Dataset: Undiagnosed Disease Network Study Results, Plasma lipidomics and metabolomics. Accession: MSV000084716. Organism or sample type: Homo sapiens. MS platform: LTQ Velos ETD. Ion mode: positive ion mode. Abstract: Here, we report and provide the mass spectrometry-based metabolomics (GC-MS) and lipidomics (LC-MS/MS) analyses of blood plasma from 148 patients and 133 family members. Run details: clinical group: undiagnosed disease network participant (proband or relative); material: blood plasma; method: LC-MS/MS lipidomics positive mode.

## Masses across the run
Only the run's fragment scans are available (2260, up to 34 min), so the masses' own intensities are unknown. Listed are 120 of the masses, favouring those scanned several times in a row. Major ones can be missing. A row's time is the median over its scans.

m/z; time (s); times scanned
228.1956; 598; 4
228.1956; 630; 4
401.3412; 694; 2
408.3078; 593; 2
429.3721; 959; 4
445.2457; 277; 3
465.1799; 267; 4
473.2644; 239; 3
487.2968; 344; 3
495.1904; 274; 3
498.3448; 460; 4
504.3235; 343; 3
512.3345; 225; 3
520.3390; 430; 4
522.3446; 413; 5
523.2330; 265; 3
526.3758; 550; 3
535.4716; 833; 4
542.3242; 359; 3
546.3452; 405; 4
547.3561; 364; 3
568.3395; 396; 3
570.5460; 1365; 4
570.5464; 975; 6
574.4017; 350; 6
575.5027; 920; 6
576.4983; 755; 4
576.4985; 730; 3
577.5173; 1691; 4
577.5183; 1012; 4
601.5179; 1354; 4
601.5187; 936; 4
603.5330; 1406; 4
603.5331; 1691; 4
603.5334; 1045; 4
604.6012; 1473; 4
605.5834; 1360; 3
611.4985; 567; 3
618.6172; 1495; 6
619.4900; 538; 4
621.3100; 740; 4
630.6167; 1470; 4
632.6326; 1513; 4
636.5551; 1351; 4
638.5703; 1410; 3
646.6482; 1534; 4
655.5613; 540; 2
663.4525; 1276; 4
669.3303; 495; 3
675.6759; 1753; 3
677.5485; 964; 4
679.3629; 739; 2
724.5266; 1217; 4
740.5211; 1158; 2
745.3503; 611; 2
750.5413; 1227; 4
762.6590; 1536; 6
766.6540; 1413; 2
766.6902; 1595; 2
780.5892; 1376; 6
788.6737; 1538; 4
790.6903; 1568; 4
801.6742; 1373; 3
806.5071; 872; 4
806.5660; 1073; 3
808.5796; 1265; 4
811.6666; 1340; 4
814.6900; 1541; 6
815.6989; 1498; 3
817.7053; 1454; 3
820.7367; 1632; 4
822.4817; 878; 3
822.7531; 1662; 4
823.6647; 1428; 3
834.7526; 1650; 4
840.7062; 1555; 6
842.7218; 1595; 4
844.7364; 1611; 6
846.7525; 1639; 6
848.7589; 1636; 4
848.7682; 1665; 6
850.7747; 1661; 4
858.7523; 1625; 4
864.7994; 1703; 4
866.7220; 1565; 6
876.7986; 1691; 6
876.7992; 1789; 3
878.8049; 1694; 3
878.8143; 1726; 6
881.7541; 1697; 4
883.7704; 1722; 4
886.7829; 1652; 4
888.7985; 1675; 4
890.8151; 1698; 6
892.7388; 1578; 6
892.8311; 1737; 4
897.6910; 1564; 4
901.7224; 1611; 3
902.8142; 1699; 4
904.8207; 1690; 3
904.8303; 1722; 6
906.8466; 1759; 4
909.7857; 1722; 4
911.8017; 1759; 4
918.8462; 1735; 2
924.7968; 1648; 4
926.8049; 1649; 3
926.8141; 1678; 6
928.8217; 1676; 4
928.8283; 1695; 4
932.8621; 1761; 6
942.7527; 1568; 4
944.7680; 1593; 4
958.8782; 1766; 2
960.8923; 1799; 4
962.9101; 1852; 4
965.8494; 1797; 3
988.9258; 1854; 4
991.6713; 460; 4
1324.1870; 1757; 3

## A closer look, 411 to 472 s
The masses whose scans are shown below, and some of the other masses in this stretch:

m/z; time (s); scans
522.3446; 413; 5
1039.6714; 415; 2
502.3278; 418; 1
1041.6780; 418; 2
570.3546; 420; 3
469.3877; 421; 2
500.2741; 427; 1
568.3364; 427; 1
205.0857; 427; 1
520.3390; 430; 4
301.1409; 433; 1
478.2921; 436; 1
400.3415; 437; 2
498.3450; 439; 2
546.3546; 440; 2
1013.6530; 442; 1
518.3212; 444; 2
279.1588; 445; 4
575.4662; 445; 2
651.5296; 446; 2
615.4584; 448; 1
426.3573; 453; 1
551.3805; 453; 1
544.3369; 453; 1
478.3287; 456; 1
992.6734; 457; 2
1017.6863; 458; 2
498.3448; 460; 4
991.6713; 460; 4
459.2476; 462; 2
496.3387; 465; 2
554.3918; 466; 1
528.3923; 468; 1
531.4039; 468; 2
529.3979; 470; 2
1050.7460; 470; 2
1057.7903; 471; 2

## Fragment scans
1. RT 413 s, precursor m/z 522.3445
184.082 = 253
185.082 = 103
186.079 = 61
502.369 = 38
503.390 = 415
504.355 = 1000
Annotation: Tentative composition C26H51NO7P+. The selected precursor is its M+2 isotope peak.

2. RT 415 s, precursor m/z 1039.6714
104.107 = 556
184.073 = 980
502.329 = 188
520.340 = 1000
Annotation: Tentative composition C52H101N2O14P2+. Likely class: Glycerophospholipids.
Peaks:
- 184.073 C5H15NO4P+
- 104.107 C5H14NO+

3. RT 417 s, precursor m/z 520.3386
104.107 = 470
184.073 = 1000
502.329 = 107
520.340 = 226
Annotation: Lipid: LPC 18:2 (C26H50NO7P, [M+H]+).
Peaks:
- 520.340 C26H51NO7P+ (precursor)
- 502.329 C26H49NO6P+ (H2O lost)
- 184.073 C5H15NO4P+
- 104.107 C5H14NO+

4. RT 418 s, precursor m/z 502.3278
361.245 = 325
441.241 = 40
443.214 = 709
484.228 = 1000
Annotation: Tentative composition C26H49NO6P+. This scan alone may not settle the call.

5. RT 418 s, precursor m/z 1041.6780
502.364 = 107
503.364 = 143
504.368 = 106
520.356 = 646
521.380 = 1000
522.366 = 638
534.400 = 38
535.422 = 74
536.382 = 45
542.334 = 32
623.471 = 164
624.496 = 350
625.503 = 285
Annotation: Tentative composition C52H101N2O14P2+. The selected precursor is its M+2 isotope peak.

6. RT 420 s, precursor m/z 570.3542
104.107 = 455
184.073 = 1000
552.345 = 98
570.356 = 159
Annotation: [M+H]+ of LPC 22:5, C30H52NO7P (rule-based lipid annotation). Double-bond position and branching are not determined.
Peaks:
- 570.356 C30H53NO7P+ (precursor)
- 552.345 C30H51NO6P+ (H2O lost)
- 184.073 C5H15NO4P+
- 104.107 C5H14NO+

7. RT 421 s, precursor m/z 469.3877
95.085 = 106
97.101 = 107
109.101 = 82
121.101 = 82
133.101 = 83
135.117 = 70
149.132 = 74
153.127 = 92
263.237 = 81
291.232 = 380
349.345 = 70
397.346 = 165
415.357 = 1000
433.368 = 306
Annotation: C28H53O5+; most likely C28H52O5 as [M+H]+. No structure assigned.
Peaks:
- 433.368 C28H49O3+ (2 H2O lost)
- 415.357 C28H47O2+ (3 H2O lost)
- 397.346 C28H45O+
- 349.345 C24H45O+
- 263.237 C18H31O+
- 153.127 C10H17O+
- 149.132 C11H17+
- 135.117 C10H15+
- 133.101 C10H13+
- 121.101 C9H13+
- 109.101 C8H13+
- 97.101 C7H13+
- 95.085 C7H11+

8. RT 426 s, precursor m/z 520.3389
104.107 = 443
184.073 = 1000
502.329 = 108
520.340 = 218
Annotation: Lipid: LPC 18:2 (C26H50NO7P, [M+H]+). Double-bond position and branching are not determined.
Peaks:
- 520.340 C26H51NO7P+ (precursor)
- 502.329 C26H49NO6P+ (H2O lost)
- 184.073 C5H15NO4P+
- 104.107 C5H14NO+

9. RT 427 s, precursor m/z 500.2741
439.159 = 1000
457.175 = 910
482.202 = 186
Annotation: Composition C23H44NNaO7P+; not identified further. This scan alone may not settle the call. Much of the strong signal is not assigned to this ion.

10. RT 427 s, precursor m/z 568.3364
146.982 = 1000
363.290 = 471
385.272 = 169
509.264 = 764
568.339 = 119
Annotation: Likely the lipid LPC 20:3 (C28H52NO7P, [M+Na]+).
Peaks:
- 568.339 C28H52NNaO7P+ (precursor)
- 509.264 C25H43NaO7P+ (C3H9N lost)
- 363.290 C23H39O3+
- 146.982 C2H5NaO4P+

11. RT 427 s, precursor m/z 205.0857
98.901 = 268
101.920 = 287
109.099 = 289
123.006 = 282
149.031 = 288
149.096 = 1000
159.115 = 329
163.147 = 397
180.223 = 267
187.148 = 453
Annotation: Tentative composition C12H13O3+.

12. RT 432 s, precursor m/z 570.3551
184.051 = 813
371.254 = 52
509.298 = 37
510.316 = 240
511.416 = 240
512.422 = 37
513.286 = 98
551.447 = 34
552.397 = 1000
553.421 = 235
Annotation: Tentative composition C30H53NO7P+. This scan alone may not settle the call. Much of the strong signal is not assigned to this ion.

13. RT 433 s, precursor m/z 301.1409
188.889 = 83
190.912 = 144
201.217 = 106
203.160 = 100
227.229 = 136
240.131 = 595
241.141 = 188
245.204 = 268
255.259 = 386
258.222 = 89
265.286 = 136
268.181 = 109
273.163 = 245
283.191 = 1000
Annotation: Composition C16H22NaO4+; not identified further. This ion alone may not settle the call. Much of the strong signal is not assigned to this ion.

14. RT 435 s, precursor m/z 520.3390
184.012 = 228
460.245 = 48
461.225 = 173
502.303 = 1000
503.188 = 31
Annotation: Composition C26H51NO7P+; not identified further. Likely class: Glycerophospholipids. This scan alone may not settle the call.
Peaks:
- 502.303 C26H47O7P+•

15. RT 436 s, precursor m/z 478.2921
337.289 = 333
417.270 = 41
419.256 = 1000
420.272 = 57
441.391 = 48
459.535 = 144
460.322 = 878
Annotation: C23H45NO7P+; most likely C23H44NO7P as [M+H]+. No structure assigned. Likely class: Glycerophospholipids. This scan alone may not settle the call.
Peaks:
- 419.256 C21H40O6P+ (C2H5NO lost)

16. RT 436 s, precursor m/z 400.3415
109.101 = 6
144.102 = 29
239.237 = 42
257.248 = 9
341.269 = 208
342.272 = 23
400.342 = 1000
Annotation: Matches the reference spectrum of CAR 16:0: C23H46NO4, ion [M]+.
Peaks:
- 400.342 C23H46NO4+ (precursor)
- 341.269 C20H37O4+ (C3H9N lost)
- 257.248 C16H33O2+
- 239.237 C16H31O+
- 144.102 C7H14NO2+

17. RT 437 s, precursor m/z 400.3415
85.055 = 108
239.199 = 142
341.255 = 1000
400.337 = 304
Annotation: Composition C23H46NO4+; not identified further.

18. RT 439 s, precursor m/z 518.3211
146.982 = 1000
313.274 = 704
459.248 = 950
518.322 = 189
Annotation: A weak lead: LPC 16:0, C24H50NO7P, [M+Na]+.
Peaks:
- 518.322 C24H50NNaO7P+ (precursor)
- 459.248 C21H41NaO7P+ (C3H9N lost)
- 313.274 C19H37O3+
- 146.982 C2H5NaO4P+

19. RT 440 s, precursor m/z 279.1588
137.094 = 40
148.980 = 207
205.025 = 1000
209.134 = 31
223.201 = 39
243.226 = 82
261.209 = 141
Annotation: Composition C16H23O4+; not identified further. This scan alone may not settle the call. Much of the strong signal is not assigned to this ion.

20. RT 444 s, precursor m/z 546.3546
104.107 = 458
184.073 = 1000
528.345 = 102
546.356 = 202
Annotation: [M+H]+ of LPC 20:3, C28H52NO7P (rule-based lipid annotation). Double-bond position and branching are not determined.
Peaks:
- 546.356 C28H53NO7P+ (precursor)
- 528.345 C28H51NO6P+ (H2O lost)
- 184.073 C5H15NO4P+
- 104.107 C5H14NO+

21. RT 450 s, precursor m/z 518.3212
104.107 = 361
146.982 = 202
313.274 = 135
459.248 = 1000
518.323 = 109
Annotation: LPC 16:0, C24H50NO7P, [M+Na]+ (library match). The spectrum gives chain length, not branching or attachment site.
Peaks:
- 518.323 C24H50NNaO7P+ (precursor)
- 459.248 C21H41NaO7P+ (C3H9N lost)
- 313.274 C19H37O3+
- 146.982 C2H5NaO4P+
- 104.107 C5H14NO+

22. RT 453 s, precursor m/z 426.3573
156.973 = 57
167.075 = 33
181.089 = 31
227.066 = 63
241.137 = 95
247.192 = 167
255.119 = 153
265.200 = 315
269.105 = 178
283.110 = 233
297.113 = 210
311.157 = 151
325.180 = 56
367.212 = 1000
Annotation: Tentative composition C25H48NO4+. This scan alone may not settle the call. Much of the strong signal is not assigned to this ion.

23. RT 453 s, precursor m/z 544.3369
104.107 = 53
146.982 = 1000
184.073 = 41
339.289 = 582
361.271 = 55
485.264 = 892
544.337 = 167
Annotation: C26H52NNaO7P+; most likely C26H52NO7P as [M+Na]+. No structure assigned. Likely class: Glycerophospholipids.
Peaks:
- 544.337 C26H52NNaO7P+ (precursor)
- 485.264 C23H43NaO7P+ (C3H9N lost)
- 361.271 C21H38NaO3+
- 339.289 C21H39O3+
- 146.982 C2H5NaO4P+
- 104.107 C5H14NO+

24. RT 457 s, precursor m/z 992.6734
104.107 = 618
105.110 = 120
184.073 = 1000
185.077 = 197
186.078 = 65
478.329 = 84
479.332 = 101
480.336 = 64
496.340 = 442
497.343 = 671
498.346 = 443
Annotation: Composition C48H101N2O14P2+; not identified further. The selected precursor is its M+1 isotope peak.

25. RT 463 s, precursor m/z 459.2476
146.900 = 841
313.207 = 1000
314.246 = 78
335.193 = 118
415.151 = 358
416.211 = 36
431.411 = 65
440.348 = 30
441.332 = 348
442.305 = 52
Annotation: Tentative composition C21H41NaO7P+. This scan alone may not settle the call.

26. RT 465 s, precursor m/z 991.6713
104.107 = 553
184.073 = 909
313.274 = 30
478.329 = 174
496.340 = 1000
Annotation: Composition C48H101N2O14P2+; not identified further. Likely class: Glycerophospholipids.
Peaks:
- 478.329 C24H49NO6P+
- 184.073 C5H15NO4P+
- 104.107 C5H14NO+

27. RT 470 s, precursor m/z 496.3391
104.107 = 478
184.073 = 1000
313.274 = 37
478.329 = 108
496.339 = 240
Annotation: [M+H]+ of LPC 16:0, C24H50NO7P (rule-based lipid annotation). Branching and the place of the chain on the backbone are not determined.
Peaks:
- 496.339 C24H51NO7P+ (precursor)
- 478.329 C24H49NO6P+ (H2O lost)
- 184.073 C5H15NO4P+
- 104.107 C5H14NO+

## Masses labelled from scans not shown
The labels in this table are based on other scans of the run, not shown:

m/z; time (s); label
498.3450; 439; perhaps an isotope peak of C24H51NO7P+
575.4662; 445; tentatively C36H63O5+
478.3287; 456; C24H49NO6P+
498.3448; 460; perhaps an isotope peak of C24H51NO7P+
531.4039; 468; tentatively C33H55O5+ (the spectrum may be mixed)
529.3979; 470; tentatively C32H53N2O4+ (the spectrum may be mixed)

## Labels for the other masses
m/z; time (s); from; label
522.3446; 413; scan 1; perhaps an isotope peak of C26H51NO7P+
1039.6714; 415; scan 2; tentatively C52H101N2O14P2+
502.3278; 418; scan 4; tentatively C26H49NO6P+
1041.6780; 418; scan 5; perhaps an isotope peak of C52H101N2O14P2+
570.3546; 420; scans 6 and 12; LPC 22:5, C30H52NO7P [M+H]+
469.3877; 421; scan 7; probably C28H52O5 [M+H]+
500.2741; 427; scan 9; probably C23H44NNaO7P+ (the spectrum may be mixed)
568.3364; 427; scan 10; likely LPC 20:3, C28H52NO7P [M+Na]+
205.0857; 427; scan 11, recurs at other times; tentatively C12H13O3+ (perhaps background, or a peak's tail)
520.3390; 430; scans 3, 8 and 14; LPC 18:2, C26H50NO7P [M+H]+
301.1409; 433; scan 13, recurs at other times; probably C16H22NaO4+ (the spectrum may be mixed) (perhaps background, or a peak's tail)
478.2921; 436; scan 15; probably C23H44NO7P [M+H]+
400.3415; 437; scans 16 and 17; putatively CAR 16:0, C23H46NO4 [M]+
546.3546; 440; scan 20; LPC 20:3, C28H52NO7P [M+H]+
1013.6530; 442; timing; probably [2M+Na]+ of the molecule that gives 518.3212 (putatively LPC 16:0)
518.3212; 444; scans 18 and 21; putatively LPC 16:0, C24H50NO7P [M+Na]+
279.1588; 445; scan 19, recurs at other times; probably C16H23O4+ (the spectrum may be mixed) (perhaps background, or a peak's tail)
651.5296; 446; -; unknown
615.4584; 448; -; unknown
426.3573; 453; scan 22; tentatively C25H48NO4+ (the spectrum may be mixed)
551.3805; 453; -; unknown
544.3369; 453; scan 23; probably C26H52NO7P [M+Na]+
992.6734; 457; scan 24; perhaps an isotope peak of C48H101N2O14P2+
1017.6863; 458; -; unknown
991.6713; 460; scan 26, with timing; probably [2M+H]+ of the molecule that gives 496.3387 (LPC 16:0)
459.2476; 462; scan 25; tentatively C21H41NaO7P+
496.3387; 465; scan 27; LPC 16:0, C24H50NO7P [M+H]+
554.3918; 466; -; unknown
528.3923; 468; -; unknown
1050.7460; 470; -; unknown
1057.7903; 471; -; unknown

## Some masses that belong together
- At 444 s, 2 masses probably come from one molecule, putatively LPC 16:0 (C24H50NO7P): 518.3212 [M+Na]+ and 1013.6530 [2M+Na]+.
- At 465 s, 2 masses probably come from one molecule, LPC 16:0 (C24H50NO7P): 496.3387 [M+H]+ and 991.6713 [2M+H]+.